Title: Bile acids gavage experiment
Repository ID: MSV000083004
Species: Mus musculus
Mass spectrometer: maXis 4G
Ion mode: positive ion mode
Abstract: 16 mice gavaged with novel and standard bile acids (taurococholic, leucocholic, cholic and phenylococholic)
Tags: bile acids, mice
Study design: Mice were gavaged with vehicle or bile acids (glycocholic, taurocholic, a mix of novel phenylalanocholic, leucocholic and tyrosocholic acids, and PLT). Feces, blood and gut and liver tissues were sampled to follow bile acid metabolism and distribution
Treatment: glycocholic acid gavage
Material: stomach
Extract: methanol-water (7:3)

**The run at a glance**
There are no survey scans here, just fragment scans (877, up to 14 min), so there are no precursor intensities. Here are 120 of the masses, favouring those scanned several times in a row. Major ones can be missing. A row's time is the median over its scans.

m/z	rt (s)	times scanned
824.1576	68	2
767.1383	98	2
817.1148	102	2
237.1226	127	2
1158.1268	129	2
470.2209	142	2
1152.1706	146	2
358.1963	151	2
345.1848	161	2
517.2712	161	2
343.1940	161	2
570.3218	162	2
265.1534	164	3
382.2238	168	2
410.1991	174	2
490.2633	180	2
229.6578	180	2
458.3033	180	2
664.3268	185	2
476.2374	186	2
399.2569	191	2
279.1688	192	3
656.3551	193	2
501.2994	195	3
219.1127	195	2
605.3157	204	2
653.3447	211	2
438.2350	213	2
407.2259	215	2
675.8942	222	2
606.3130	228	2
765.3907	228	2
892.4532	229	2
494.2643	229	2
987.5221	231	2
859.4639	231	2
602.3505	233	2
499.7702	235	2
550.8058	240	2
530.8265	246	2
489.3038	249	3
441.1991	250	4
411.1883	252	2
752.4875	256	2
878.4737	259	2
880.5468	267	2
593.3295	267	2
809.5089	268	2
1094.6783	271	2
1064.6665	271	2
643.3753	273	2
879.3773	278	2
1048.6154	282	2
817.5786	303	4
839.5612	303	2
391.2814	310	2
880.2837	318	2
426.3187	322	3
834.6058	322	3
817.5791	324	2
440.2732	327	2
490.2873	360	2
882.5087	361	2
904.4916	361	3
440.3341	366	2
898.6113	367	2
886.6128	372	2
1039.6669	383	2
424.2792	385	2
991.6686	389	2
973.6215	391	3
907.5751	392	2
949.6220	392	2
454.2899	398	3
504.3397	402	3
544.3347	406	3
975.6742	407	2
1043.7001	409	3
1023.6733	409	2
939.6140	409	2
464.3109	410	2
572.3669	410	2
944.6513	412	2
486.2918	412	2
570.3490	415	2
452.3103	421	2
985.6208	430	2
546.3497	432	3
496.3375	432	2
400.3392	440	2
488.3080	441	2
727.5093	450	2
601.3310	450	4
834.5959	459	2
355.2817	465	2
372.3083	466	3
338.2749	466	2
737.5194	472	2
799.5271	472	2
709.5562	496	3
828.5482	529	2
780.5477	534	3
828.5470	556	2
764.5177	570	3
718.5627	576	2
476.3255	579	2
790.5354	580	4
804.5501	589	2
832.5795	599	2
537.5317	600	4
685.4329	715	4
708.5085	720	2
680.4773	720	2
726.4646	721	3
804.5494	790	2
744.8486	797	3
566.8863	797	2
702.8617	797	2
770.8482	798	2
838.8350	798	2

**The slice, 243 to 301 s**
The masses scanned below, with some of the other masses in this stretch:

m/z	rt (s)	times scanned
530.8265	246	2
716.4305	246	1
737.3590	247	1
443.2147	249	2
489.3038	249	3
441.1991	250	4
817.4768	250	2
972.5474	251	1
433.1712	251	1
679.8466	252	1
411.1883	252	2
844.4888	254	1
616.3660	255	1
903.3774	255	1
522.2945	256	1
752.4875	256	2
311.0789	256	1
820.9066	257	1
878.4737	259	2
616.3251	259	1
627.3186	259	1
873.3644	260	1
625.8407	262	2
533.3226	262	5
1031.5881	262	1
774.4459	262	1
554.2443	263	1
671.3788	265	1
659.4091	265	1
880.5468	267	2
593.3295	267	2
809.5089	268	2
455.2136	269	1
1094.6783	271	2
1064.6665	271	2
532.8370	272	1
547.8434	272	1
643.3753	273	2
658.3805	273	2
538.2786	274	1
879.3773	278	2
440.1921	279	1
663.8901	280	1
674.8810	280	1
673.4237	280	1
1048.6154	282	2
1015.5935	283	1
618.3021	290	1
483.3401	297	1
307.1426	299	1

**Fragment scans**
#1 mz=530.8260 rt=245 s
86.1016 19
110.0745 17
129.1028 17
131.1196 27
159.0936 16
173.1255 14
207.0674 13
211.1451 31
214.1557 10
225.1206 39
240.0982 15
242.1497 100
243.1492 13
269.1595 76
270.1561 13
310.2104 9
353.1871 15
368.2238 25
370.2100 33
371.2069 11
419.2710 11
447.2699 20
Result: By mass alone: 129.1028 C6H13N2O+. Formula: undetermined. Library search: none.

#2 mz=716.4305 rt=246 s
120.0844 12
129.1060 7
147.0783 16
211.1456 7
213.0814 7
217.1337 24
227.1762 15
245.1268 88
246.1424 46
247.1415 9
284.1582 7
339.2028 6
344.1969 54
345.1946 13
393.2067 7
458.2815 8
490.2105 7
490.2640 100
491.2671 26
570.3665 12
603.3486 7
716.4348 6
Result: C36H58N7O8+; most likely C36H57N7O8 as [M+H]+. No structure assigned. Estimated probability 0.82.
Peak assignments:
  217.1337 = C13H17N2O+
  227.1762 = C12H23N2O2+
  344.1969 = C19H26N3O3+
  490.2640 = C19H36N7O8+
  570.3665 = C31H48N5O5+
  603.3486 = C30H47N6O7+
  716.4348 = precursor

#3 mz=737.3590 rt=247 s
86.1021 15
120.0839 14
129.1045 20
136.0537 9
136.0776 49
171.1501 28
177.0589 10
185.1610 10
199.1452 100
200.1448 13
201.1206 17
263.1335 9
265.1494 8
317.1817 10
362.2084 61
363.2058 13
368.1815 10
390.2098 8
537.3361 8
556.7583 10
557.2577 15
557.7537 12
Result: Ion formula probably C36H54KN6O8+. Another ion of the same compound would help confirm this. Estimated probability 0.86.
Peak assignments:
  171.1501 = C9H19N2O+
  199.1452 = C10H19N2O2+
  317.1817 = C13H25N4O5+
  368.1815 = C17H26N3O6+

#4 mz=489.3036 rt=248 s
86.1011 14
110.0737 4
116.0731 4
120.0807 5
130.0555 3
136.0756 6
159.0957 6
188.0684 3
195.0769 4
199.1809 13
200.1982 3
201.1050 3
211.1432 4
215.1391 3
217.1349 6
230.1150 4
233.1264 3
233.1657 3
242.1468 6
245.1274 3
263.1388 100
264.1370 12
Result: Ion formula probably C26H41N4O5+. Estimated probability 0.56.
Peak assignments:
  120.0807 = C8H10N+
  136.0756 = C8H10NO+
  195.0769 = C9H11N2O3+
  199.1809 = C11H23N2O+
  217.1349 = C13H17N2O+
  263.1388 = C14H19N2O3+

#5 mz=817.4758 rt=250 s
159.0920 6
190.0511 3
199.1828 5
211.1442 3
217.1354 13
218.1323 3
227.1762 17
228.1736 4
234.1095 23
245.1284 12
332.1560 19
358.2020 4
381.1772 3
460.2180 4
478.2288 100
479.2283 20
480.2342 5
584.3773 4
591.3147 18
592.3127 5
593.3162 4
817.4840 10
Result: C40H65N8O10+; most likely C40H64N8O10 as [M+H]+. No structure assigned. Estimated probability 0.71.
Peak assignments:
  159.0920 = C10H11N2+
  227.1762 = C12H23N2O2+
  245.1284 = C14H17N2O2+
  592.3127 = C31H46NO10+
  817.4840 = precursor

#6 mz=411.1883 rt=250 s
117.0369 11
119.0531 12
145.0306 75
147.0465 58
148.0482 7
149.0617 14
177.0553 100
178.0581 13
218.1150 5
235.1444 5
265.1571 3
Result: The ion is C23H27N2O5+. This scan alone may not settle the call. Much of the strong signal is not assigned to this ion.

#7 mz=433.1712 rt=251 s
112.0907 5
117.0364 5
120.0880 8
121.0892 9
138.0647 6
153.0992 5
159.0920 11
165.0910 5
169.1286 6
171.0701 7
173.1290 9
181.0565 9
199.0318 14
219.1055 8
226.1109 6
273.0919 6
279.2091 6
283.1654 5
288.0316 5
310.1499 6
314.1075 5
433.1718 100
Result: The ion is C23H26N2NaO5+. Another ion of the same compound would help confirm this.

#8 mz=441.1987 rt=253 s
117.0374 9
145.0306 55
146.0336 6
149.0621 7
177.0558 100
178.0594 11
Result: Likely Diferuloyl putrescine, COc1cc(C=CC(=O)NCCCCNC(=O)C=Cc2ccc(O)c(OC)c2)ccc1O (C24H28N2O6, [M+H]+). This scan alone may not settle the call. Estimated probability 0.78.
Peak assignments:
  177.0558 = C10H9O3+ feruloyl acylium
Chance of each structure for C24H28N2O6 [M+H]+:
  0.78 Diferuloyl putrescine, COc1cc(C=CC(=O)NCCCCNC(=O)C=Cc2ccc(O)c(OC)c2)ccc1O
  0.22 something else

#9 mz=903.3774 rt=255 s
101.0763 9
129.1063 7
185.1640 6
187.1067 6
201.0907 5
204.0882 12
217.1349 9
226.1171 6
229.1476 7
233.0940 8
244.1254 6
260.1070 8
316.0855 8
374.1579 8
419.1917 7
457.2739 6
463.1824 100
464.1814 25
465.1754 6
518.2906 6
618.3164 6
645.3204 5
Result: [2M+Na]+ of C24H28N2O6; a weak lead is Diferuloyl putrescine, COc1cc(C=CC(=O)NCCCCNC(=O)C=Cc2ccc(O)c(OC)c2)ccc1O or something close to it. Another ion of the same compound would help confirm this. Estimated probability 0.57.
Peak assignments:
  201.0907 = C13H13O2+
  204.0882 = C9H13N2NaO2+•
  217.1349 = C13H17N2O+
  226.1171 = C8H17N3NaO3+
  233.0940 = C15H14NaO+
  260.1070 = C18H14NO+
  316.0855 = C20H11N3Na+

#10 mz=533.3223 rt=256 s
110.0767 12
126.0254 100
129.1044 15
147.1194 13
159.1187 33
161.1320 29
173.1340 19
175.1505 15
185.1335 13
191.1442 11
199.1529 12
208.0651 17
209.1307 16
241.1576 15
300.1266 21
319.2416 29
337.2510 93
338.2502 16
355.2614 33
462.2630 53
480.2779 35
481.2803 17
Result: C26H49N2O7S+; most likely C26H45NO7S as [M+NH4]+. No structure assigned. This scan alone may not settle the call. Estimated probability 0.73.
Peak assignments:
  126.0254 = C5H6N2S+•
  161.1320 = C12H17+
  185.1335 = C14H17+
  191.1442 = C13H19O+
  208.0651 = C7H14NO4S+
  300.1266 = C14H22NO4S+
  337.2510 = C16H37N2O3S+
  480.2779 = C26H42NO5S+ loss of 2 H2O + NH3
Chance of each structure for C26H45NO7S [M+NH4]+:
  0.06 CC(CCC(=O)NCCS(=O)(=O)O)C1CCC2C3(O)CCC4CC(O)CCC4(C)C3CC(O)C12C
  0.06 taurohyocholic acid, CC(CCC(=O)NCCS(=O)(=O)O)C1CCC2C3C(O)C(O)C4CC(O)CCC4(C)C3CCC12C
  0.03 Taurocholic acid, CC(CCC(=O)NCCS(=O)(=O)O)C1CCC2C3C(O)CC4CC(O)CCC4(C)C3CC(O)C12C
  0.85 something else

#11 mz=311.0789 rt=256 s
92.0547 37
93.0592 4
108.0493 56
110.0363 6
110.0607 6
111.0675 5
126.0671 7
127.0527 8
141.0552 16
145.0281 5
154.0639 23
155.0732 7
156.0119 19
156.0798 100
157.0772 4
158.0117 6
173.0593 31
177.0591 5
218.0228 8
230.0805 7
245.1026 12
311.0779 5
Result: Likely Sulfadimethoxine, COc1cc(NS(=O)(=O)c2ccc(N)cc2)nc(OC)n1 (C12H14N4O4S, [M+H]+).

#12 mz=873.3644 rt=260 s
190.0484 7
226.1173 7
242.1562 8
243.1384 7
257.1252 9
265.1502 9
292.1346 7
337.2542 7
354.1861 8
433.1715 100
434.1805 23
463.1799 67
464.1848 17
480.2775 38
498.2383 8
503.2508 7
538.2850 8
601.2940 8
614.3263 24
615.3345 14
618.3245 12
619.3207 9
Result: Formula: undetermined. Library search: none.

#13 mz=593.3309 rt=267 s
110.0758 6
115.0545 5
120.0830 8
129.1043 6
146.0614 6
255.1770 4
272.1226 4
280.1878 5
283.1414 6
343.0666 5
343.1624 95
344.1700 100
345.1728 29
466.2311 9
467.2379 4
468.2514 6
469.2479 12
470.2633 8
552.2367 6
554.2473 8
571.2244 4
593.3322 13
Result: C33H45N4O6+; most likely C33H44N4O6 as [M+H]+. No structure assigned. Estimated probability 0.81.
Peak assignments:
  115.0545 = C9H7+
  280.1878 = C11H26N3O5+
  283.1414 = C12H19N4O4+
  343.0666 = C15H11N4O6+
  343.1624 = C14H23N4O6+
  344.1700 = C14H24N4O6+•
  469.2479 = C30H33N2O3+
  593.3322 = precursor
Chance of each structure for C33H44N4O6 [M+H]+:
  0.12 CCC1=C(C)C(=O)NC1CC1=NC(=Cc2[nH]c(CC3NC(=O)C(CC)C3C)c(C)c2CCC(=O)O)C(CCC(=O)O)=C1C (in silico)
  0.04 CCC=C(C)C(Cc1[nH]c(C=C2N=C(CC3NC(=O)C(C)=C3CC)C(C)=C2CCC(=O)O)c(CCC(=O)O)c1C)NC=O
  0.84 something else

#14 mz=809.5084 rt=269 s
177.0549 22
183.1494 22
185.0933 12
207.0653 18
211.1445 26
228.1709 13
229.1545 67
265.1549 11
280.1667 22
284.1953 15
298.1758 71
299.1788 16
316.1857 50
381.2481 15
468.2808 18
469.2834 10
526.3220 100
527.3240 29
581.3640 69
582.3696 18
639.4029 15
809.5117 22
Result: Ion formula probably C39H69N8O10+. Estimated probability 0.58.
Peak assignments:
  177.0549 = C10H9O3+
  183.1494 = C10H19N2O+
  185.0933 = C8H13N2O3+
  207.0653 = C11H11O4+
  211.1445 = C11H19N2O2+
  228.1709 = C11H22N3O2+
  229.1545 = C11H21N2O3+
  265.1549 = C14H21N2O3+
  280.1667 = C14H22N3O3+
  284.1953 = C12H24N6O2+•
  298.1758 = C14H24N3O4+
  316.1857 = C12H24N6O4+•
  381.2481 = C18H37O8+
  581.3640 = C23H49N8O9+
  809.5117 = precursor

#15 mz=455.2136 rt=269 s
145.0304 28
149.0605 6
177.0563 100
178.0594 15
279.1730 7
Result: Ion formula probably C25H31N2O6+. This scan alone may not settle the call.

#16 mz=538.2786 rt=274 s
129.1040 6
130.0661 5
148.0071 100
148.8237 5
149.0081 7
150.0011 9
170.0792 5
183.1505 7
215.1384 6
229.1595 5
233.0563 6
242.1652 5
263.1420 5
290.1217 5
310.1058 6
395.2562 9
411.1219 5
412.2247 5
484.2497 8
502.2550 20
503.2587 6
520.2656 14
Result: [M+Na]+ of C26H45NO7S; a weak lead is Taurocholic acid, CC(CCC(=O)NCCS(=O)(=O)O)C1CCC2C3C(O)CC4CC(O)CCC4(C)C3CC(O)C12C or something close to it. Estimated probability 0.56.
Peak assignments:
  130.0661 = C9H8N+
  148.0071 = C4H6NO3S+
  170.0792 = C6H13NNaO3+
  229.1595 = C16H21O+

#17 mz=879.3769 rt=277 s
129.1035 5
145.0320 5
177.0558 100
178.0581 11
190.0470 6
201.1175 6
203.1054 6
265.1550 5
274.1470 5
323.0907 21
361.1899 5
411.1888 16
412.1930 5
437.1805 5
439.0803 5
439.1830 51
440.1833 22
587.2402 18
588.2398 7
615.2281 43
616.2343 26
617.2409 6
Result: C48H55N4O12+; most likely C48H54N4O12 as [M+H]+. No structure assigned. Estimated probability 0.71.
Peak assignments:
  177.0558 = C10H9O3+
  190.0470 = C5H8N3O5+
  265.1550 = C14H21N2O3+
  411.1888 = C18H27N4O7+
  437.1805 = C22H29O9+
  440.1833 = C23H26N3O6+
  587.2402 = C33H35N2O8+
  588.2398 = C37H34NO6+
  615.2281 = C29H35N4O11+
  616.2343 = C38H34NO7+

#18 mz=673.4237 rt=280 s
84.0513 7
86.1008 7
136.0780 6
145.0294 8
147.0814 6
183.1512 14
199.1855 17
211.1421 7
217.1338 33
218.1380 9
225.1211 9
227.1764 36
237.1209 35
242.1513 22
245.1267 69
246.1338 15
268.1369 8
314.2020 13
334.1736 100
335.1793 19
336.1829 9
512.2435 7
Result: Ion formula probably C35H57N6O7+. Estimated probability 0.52.
Peak assignments:
  145.0294 = C9H5O2+
  147.0814 = C10H11O+
  217.1338 = C13H17N2O+
  227.1764 = C12H23N2O2+
  246.1338 = C11H20NO5+
  334.1736 = C12H24N5O6+

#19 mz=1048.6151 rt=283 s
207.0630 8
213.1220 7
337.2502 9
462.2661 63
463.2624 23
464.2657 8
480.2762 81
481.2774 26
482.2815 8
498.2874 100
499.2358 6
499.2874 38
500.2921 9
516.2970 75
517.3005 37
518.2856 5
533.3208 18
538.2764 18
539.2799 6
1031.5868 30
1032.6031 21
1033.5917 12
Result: Ion formula probably C52H94N3O14S2+. Another ion of the same compound would help confirm this. Estimated probability 0.85.
Peak assignments:
  207.0630 = C7H15N2OS2+
  337.2502 = C19H33N2O3+
  1032.6031 = C52H92N2O14S2+•
  1033.5917 = C51H91N3O14S2+•

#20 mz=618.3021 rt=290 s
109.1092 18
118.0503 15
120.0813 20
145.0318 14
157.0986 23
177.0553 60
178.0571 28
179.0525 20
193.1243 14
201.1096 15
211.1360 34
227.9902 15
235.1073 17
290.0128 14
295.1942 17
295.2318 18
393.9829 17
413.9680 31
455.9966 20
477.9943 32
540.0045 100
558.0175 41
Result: By mass alone: 120.0813 C8H10N+, 118.0503 C4H8NO3+. Often a marker: 120.0813 (phenylalanine immonium); isomers are possible. Formula: undetermined. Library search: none.

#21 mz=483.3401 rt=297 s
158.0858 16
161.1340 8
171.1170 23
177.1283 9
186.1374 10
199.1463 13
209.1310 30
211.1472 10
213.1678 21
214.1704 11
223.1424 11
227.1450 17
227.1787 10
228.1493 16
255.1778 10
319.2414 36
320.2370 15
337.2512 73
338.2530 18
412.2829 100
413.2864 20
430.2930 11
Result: Likely glycocholic acid, CC(CCC(=O)NCC(=O)O)C1CCC2C3C(O)CC4CC(O)CCC4(C)C3CC(O)C12C or a close isomer (C26H43NO6, [M+NH4]+).

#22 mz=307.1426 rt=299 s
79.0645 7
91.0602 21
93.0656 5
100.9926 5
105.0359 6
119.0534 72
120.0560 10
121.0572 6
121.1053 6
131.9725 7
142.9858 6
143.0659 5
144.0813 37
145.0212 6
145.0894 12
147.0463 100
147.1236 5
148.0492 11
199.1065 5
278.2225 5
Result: Ion formula probably C19H19N2O2+. This scan alone may not settle the call. Much of the strong signal is not assigned to this ion.

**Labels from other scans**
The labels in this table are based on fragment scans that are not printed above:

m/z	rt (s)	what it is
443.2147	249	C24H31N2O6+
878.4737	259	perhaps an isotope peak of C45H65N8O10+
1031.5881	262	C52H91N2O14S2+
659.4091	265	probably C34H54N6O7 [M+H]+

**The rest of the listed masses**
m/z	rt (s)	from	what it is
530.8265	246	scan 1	unknown
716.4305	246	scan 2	probably C36H57N7O8 [M+H]+
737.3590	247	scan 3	tentatively C36H54KN6O8+
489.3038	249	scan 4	tentatively C26H41N4O5+
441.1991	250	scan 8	likely Diferuloyl putrescine, C24H28N2O6 [M+H]+
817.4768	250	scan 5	probably C40H64N8O10 [M+H]+
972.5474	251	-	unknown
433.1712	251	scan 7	probably C23H26N2NaO5+
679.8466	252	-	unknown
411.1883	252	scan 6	probably C23H27N2O5+ (the spectrum may be mixed)
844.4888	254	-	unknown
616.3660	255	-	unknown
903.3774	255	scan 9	tentatively Diferuloyl putrescine or an isomer, C24H28N2O6 [2M+Na]+
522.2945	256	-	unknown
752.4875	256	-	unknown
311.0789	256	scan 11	likely Sulfadimethoxine, C12H14N4O4S [M+H]+, often an added standard
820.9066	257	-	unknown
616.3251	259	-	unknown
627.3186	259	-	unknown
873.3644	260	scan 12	unknown
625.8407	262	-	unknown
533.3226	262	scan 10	probably C26H45NO7S [M+NH4]+
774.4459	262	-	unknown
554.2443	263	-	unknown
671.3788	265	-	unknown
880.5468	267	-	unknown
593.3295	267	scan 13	probably C33H44N4O6 [M+H]+
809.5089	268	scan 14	tentatively C39H69N8O10+
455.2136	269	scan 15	tentatively C25H31N2O6+
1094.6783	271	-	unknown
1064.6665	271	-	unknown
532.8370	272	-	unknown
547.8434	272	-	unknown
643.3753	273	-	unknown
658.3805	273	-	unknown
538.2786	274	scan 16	tentatively Taurocholic acid or an isomer, C26H45NO7S [M+Na]+
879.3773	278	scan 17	probably C48H54N4O12 [M+H]+
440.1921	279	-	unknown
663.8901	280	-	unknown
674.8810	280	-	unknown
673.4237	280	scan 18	tentatively C35H57N6O7+
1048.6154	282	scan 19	tentatively C52H94N3O14S2+
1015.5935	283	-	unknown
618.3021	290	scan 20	unknown
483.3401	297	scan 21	likely glycocholic acid or an isomer, C26H43NO6 [M+NH4]+
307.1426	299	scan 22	tentatively C19H19N2O2+ (the spectrum may be mixed)